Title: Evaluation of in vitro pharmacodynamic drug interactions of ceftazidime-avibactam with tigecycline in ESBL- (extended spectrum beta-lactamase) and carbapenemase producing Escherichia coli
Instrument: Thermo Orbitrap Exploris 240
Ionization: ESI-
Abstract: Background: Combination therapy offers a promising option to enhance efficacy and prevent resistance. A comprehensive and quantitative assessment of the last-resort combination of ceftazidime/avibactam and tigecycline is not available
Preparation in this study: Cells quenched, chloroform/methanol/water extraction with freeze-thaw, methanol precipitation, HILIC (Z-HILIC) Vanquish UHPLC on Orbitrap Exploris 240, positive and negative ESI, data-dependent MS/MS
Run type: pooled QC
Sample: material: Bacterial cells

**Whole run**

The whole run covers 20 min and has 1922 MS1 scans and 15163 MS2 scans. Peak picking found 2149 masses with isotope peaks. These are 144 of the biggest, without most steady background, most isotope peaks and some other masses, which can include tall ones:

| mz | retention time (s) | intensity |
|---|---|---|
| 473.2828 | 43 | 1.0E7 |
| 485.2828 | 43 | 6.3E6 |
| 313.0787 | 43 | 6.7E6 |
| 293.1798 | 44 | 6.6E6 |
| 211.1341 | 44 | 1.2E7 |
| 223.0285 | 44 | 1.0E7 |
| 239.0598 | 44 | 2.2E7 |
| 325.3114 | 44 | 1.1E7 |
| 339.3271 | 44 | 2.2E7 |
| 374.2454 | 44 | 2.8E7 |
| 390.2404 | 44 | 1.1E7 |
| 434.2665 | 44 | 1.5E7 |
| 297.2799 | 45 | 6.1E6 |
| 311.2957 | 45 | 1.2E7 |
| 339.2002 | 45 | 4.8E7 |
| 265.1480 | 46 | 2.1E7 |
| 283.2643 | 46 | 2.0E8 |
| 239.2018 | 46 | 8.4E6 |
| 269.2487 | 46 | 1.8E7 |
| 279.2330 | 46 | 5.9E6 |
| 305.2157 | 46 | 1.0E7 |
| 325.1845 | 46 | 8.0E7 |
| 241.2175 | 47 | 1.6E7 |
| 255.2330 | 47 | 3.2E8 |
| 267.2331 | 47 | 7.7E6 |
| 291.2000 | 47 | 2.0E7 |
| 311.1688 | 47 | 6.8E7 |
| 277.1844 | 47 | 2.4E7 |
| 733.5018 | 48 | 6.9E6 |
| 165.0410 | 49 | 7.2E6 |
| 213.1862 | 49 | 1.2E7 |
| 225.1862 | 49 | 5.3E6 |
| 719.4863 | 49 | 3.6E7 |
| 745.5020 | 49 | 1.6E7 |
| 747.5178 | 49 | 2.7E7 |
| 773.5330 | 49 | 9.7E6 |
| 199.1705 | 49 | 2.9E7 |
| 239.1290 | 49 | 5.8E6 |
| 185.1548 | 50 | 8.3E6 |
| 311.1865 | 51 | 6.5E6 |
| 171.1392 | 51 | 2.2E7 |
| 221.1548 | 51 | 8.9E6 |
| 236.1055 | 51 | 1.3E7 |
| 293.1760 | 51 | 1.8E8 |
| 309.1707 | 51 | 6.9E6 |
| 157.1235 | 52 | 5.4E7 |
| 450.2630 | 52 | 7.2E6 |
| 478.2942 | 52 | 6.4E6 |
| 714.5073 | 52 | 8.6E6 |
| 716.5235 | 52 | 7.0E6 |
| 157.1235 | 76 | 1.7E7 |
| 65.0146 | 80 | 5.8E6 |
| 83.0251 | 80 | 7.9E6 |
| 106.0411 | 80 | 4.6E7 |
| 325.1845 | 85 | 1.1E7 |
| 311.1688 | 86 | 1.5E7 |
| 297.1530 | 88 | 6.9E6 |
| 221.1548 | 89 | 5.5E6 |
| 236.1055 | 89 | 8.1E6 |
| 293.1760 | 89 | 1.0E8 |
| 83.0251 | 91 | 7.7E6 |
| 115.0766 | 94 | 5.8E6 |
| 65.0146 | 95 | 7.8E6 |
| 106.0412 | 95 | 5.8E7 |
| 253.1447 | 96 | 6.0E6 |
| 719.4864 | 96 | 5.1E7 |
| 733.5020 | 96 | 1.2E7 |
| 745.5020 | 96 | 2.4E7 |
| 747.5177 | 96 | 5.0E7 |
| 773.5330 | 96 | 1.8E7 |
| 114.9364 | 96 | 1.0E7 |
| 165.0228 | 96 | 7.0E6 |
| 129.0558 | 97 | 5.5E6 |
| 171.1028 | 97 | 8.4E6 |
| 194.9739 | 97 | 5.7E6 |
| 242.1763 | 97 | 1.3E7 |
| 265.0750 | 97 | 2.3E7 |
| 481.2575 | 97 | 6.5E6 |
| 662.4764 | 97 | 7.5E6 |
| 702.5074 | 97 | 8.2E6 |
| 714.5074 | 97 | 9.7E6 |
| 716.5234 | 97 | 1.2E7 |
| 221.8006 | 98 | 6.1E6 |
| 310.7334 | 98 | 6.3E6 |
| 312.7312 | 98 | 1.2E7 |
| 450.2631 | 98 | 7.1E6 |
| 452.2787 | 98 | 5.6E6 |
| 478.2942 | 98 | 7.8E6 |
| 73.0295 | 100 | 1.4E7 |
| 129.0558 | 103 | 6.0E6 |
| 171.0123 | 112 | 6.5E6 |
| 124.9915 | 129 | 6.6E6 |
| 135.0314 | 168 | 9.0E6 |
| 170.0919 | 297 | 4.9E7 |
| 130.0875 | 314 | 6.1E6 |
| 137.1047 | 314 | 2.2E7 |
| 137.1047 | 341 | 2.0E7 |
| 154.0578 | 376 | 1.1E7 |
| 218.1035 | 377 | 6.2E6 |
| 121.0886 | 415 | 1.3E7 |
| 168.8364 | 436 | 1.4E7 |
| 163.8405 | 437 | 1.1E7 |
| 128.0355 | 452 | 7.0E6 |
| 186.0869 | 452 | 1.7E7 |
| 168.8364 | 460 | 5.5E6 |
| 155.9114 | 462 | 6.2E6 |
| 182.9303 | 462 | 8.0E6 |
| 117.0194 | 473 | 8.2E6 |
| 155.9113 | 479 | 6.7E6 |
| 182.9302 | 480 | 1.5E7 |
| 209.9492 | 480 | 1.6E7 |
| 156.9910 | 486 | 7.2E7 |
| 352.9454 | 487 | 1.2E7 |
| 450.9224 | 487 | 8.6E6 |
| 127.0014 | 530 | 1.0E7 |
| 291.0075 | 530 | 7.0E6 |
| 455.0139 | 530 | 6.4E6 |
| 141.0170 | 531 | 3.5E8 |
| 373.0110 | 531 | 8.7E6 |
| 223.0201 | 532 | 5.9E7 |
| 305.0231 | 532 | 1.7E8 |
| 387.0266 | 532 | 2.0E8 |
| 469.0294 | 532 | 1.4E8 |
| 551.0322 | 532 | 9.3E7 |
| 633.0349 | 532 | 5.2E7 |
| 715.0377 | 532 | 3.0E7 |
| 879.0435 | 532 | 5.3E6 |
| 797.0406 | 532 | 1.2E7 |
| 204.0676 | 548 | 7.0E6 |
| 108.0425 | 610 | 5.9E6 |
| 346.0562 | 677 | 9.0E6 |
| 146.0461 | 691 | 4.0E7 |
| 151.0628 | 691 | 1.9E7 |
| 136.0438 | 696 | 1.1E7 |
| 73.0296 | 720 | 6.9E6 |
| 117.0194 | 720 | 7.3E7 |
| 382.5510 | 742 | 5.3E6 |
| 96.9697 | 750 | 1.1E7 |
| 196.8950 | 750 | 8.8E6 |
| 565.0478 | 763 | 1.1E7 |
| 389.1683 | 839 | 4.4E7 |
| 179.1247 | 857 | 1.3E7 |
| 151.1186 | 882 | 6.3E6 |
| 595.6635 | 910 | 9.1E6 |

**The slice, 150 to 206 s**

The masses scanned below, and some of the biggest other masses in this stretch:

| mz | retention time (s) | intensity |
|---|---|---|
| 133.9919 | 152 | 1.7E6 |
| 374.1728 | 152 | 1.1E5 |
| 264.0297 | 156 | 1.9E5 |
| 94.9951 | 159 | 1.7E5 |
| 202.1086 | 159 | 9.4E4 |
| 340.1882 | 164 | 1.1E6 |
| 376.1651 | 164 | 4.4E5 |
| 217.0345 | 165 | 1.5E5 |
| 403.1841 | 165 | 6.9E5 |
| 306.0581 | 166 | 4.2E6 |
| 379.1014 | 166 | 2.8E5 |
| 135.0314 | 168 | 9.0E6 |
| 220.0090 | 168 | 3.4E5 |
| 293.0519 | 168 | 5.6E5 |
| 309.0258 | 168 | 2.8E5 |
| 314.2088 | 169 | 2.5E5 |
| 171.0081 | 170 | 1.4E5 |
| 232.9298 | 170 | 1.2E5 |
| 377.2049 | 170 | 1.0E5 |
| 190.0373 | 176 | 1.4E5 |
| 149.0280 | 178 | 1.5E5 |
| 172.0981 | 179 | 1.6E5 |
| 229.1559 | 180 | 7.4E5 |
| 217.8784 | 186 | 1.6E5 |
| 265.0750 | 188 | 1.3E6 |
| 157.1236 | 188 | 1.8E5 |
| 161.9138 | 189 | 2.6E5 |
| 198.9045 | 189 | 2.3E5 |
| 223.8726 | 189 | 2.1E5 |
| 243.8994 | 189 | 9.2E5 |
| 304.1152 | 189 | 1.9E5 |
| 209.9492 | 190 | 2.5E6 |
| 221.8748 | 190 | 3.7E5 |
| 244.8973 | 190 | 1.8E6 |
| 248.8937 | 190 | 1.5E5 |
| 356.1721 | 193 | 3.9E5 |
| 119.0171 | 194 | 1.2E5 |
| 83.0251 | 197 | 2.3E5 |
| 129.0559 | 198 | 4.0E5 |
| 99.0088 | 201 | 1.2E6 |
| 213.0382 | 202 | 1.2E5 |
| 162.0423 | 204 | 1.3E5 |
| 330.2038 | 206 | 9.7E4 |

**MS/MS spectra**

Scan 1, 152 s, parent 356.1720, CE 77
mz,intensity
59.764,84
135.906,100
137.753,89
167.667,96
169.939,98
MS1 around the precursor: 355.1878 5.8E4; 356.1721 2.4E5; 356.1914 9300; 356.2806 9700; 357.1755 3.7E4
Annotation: Ion formula probably C17H26NO7-. A better scan would help confirm this. Much of the strong signal is not assigned to this ion.

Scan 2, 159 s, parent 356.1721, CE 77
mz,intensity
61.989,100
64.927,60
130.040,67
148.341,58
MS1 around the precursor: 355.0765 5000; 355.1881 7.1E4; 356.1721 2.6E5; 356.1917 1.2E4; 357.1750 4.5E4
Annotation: Ion formula probably C17H26NO7-. A better scan would help confirm this. Much of the strong signal is not assigned to this ion.

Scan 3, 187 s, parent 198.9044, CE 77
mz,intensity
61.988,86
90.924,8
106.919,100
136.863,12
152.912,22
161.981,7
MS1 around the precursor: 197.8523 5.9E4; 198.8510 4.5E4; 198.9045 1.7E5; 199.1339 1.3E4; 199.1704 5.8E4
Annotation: Reads as inorganic or metal-containing ion. Estimated probability 0.80.

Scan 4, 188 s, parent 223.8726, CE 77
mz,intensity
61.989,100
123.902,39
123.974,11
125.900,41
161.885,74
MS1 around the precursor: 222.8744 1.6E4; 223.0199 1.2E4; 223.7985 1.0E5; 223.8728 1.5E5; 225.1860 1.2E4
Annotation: Reads as inorganic or metal-containing ion. Estimated probability 0.80.

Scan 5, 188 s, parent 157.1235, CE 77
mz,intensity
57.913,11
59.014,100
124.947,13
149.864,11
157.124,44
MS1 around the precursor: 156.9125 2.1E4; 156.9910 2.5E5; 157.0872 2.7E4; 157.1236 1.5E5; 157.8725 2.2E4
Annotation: Likely formula C9H18O2 ([M-H]-, ion C9H17O2-). Estimated probability 0.83. The spectrum may be mixed.
Candidates for C9H18O2 [M-H]-, with the chance of each: Heptyl acetate, CCCCCCCOC(C)=O: 28%; something else: 72%
Fragment ions: 59.014 C2H3O2- loss of C7H14; 157.124 C9H17O2- (precursor)

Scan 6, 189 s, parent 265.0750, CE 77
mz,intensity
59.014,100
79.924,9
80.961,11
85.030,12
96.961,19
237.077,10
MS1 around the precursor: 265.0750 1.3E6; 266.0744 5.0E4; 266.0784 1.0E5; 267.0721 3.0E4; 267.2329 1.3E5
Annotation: Likely formula C10H18O6S ([M-H]-, ion C10H17O6S-). A better scan would help confirm this. Estimated probability 0.76.
Fragment ions: 59.014 C2H3O2-; 85.030 C4H5O2-; 96.961 HO4S-

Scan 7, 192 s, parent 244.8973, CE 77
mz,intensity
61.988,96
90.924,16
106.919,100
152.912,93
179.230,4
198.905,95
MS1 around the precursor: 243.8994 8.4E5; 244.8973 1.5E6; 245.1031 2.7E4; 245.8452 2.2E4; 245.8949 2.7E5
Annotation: Reads as inorganic or metal-containing ion. Estimated probability 0.80.

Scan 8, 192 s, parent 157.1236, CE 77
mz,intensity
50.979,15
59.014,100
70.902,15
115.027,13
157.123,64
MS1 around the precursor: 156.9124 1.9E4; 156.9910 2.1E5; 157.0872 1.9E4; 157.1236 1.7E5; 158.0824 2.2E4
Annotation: Likely formula C9H18O2 ([M-H]-, ion C9H17O2-). Estimated probability 0.78. The spectrum may be mixed.
Candidates for C9H18O2 [M-H]-, with the chance of each: Heptyl acetate, CCCCCCCOC(C)=O: 28%; something else: 72%
Fragment ions: 59.014 C2H3O2- loss of C7H14; 157.123 C9H17O2- (precursor)

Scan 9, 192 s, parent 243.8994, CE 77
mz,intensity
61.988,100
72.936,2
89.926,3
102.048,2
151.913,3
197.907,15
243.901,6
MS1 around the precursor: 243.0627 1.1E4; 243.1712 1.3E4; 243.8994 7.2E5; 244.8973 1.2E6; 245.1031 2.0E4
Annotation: Reads as inorganic or metal-containing ion. A better scan would help confirm this. Estimated probability 0.78.

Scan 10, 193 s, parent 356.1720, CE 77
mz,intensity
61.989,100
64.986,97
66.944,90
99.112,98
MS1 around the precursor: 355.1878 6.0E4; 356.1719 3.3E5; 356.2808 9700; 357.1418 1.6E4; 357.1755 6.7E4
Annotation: Ion formula probably C17H26NO7-. A better scan would help confirm this. Much of the strong signal is not assigned to this ion.

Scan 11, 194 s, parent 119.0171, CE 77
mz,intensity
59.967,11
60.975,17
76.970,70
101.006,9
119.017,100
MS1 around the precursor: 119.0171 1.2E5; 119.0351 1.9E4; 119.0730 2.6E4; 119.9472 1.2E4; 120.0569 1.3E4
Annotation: Ion formula probably C4H7O2S-. Estimated probability 0.51. Class: Sulfonyls.
Fragment ions: 60.975 CHOS- loss of C3H6O; 76.970 CHO2S- loss of C3H6; 101.006 C4H5OS- loss of H2O; 119.017 C4H7O2S- (precursor)

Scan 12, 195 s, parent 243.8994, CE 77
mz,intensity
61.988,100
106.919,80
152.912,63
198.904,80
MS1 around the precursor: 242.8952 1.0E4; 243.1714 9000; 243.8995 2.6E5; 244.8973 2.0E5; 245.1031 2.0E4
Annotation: Reads as inorganic or metal-containing ion. Estimated probability 0.80.

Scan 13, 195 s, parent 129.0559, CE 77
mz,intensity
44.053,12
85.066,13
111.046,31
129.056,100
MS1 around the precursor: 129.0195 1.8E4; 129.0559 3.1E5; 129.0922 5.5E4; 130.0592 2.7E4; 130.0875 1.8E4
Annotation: Likely formula C6H10O3 ([M-H]-, ion C6H9O3-). Estimated probability 0.89.
Candidates for C6H10O3 [M-H]-, with the chance of each: 6-Oxohexanoic acid, O=CCCCCC(=O)O: 37%; 2-(hydroxymethyl)pentanedial, O=CCCC(C=O)CO: 17%; 4-keto-n-caproic acid, CCC(=O)CCC(=O)O: 7%; something else: 39%
Fragment ions: 85.066 C5H9O- loss of CO2; 111.046 C6H7O2- loss of H2O; 129.056 C6H9O3- (precursor)

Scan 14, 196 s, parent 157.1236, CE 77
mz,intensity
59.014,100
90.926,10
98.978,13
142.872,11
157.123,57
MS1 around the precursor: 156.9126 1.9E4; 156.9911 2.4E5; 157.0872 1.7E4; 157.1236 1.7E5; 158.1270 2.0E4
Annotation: Likely formula C9H18O2 ([M-H]-, ion C9H17O2-). Estimated probability 0.86. The spectrum may be mixed.
Candidates for C9H18O2 [M-H]-, with the chance of each: Heptyl acetate, CCCCCCCOC(C)=O: 28%; something else: 72%
Fragment ions: 59.014 C2H3O2- loss of C7H14; 157.123 C9H17O2- (precursor)

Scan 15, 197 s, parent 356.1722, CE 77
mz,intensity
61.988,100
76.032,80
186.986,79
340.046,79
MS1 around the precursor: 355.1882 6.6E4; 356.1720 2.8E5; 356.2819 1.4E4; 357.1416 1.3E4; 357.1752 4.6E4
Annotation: Ion formula probably C17H26NO7-. A better scan would help confirm this. Estimated probability 0.81.
Fragment ions: 76.032 C6H4-•

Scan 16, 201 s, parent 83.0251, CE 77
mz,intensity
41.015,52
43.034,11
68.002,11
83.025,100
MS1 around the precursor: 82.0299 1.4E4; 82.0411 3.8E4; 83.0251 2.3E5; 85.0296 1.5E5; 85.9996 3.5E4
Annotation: Likely formula C3H4N2O ([M-H]-, ion C3H3N2O-). Estimated probability 0.79.
Candidates for C3H4N2O [M-H]-, with the chance of each: 1,3-Dihydroimidazol-2-one, O=c1[nH]cc[nH]1: 28%; Cyanoacetamide, N#CCC(N)=O: 5%; something else: 67%
Fragment ions: 68.002 C2N2O-•; 83.025 C3H3N2O- (precursor)

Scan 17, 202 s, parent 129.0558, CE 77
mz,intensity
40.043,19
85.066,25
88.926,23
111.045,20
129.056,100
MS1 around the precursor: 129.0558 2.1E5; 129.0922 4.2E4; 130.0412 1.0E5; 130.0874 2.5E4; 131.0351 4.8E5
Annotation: Likely formula C6H10O3 ([M-H]-, ion C6H9O3-). Estimated probability 0.83.
Candidates for C6H10O3 [M-H]-, with the chance of each: 6-Oxohexanoic acid, O=CCCCCC(=O)O: 22%; 2-methyl-3-oxopentanoic acid, CCC(=O)C(C)C(=O)O: 8%; [(1S)-2,2-dimethylcyclopropyl] hydrogen carbonate, CC1(C)CC1OC(=O)O: 7%; 3-Oxohexanoic acid, CCCC(=O)CC(=O)O: 6%; something else: 57%
Fragment ions: 85.066 C5H9O- loss of CO2; 111.045 C6H7O2- loss of H2O; 129.056 C6H9O3- (precursor)

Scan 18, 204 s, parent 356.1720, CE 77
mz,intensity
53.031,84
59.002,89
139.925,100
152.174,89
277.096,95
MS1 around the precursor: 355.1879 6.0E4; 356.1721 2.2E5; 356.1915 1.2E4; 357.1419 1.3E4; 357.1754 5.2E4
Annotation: Ion formula probably C17H26NO7-. A better scan would help confirm this. Much of the strong signal is not assigned to this ion.

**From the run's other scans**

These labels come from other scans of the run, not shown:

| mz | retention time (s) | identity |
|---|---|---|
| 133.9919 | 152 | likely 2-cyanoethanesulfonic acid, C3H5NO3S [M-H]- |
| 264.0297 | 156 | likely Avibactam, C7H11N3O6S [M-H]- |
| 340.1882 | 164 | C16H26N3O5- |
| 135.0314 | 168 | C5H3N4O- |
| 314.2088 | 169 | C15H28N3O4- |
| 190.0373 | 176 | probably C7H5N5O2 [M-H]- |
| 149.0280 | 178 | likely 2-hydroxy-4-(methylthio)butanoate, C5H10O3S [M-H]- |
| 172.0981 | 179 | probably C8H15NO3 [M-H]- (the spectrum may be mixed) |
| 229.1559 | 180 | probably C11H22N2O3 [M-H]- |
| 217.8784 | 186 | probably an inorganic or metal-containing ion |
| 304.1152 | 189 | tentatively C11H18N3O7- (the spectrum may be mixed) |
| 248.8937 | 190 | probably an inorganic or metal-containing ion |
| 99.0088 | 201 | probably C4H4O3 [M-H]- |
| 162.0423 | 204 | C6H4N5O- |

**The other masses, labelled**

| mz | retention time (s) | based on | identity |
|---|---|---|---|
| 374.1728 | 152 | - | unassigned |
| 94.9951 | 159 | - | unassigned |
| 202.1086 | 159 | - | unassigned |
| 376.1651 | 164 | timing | probably [M+Cl]- of the molecule that gives 340.1882 (C16H27N3O5) |
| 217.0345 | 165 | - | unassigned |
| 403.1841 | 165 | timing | probably [M+NO3]- of the molecule that gives 340.1882 (C16H27N3O5) |
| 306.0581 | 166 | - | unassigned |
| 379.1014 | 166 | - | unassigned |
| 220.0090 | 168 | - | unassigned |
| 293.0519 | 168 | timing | probably [2M+Na-2H]- of the molecule that gives 135.0314 (C5H4N4O) |
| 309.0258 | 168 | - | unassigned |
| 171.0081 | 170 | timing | probably [M+Cl]- of the molecule that gives 135.0314 (C5H4N4O) |
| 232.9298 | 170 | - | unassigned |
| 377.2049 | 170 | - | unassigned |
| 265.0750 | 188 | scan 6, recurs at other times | probably C10H18O6S [M-H]- (perhaps background, or a peak's tail) |
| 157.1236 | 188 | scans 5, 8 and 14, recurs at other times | probably C9H18O2 [M-H]- (the spectrum may be mixed) (perhaps background, or a peak's tail) |
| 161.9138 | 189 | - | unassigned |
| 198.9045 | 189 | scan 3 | probably an inorganic or metal-containing ion |
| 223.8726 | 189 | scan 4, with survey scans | probably an isotope peak of 221.8748 |
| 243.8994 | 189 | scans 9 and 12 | probably an inorganic or metal-containing ion |
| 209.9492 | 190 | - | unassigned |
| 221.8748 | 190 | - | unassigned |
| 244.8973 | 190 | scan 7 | probably an inorganic or metal-containing ion |
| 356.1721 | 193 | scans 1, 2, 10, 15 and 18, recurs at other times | tentatively C17H26NO7- (the spectrum may be mixed) (perhaps background, or a peak's tail) |
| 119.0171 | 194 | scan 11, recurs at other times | tentatively C4H7O2S- (perhaps background, or a peak's tail) |
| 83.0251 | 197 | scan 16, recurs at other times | probably C3H4N2O [M-H]- (perhaps background, or a peak's tail) |
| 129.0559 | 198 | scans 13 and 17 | probably C6H10O3 [M-H]- |
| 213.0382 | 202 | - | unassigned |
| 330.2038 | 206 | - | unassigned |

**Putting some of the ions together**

- At 164 s, 3 masses probably come from one molecule, C16H27N3O5: 340.1882 [M-H]-, 376.1651 [M+Cl]- and 403.1841 [M+NO3]-.
- At 168 s, 3 masses probably come from one molecule, C5H4N4O: 135.0314 [M-H]-, 171.0081 [M+Cl]- and 293.0519 [2M+Na-2H]-.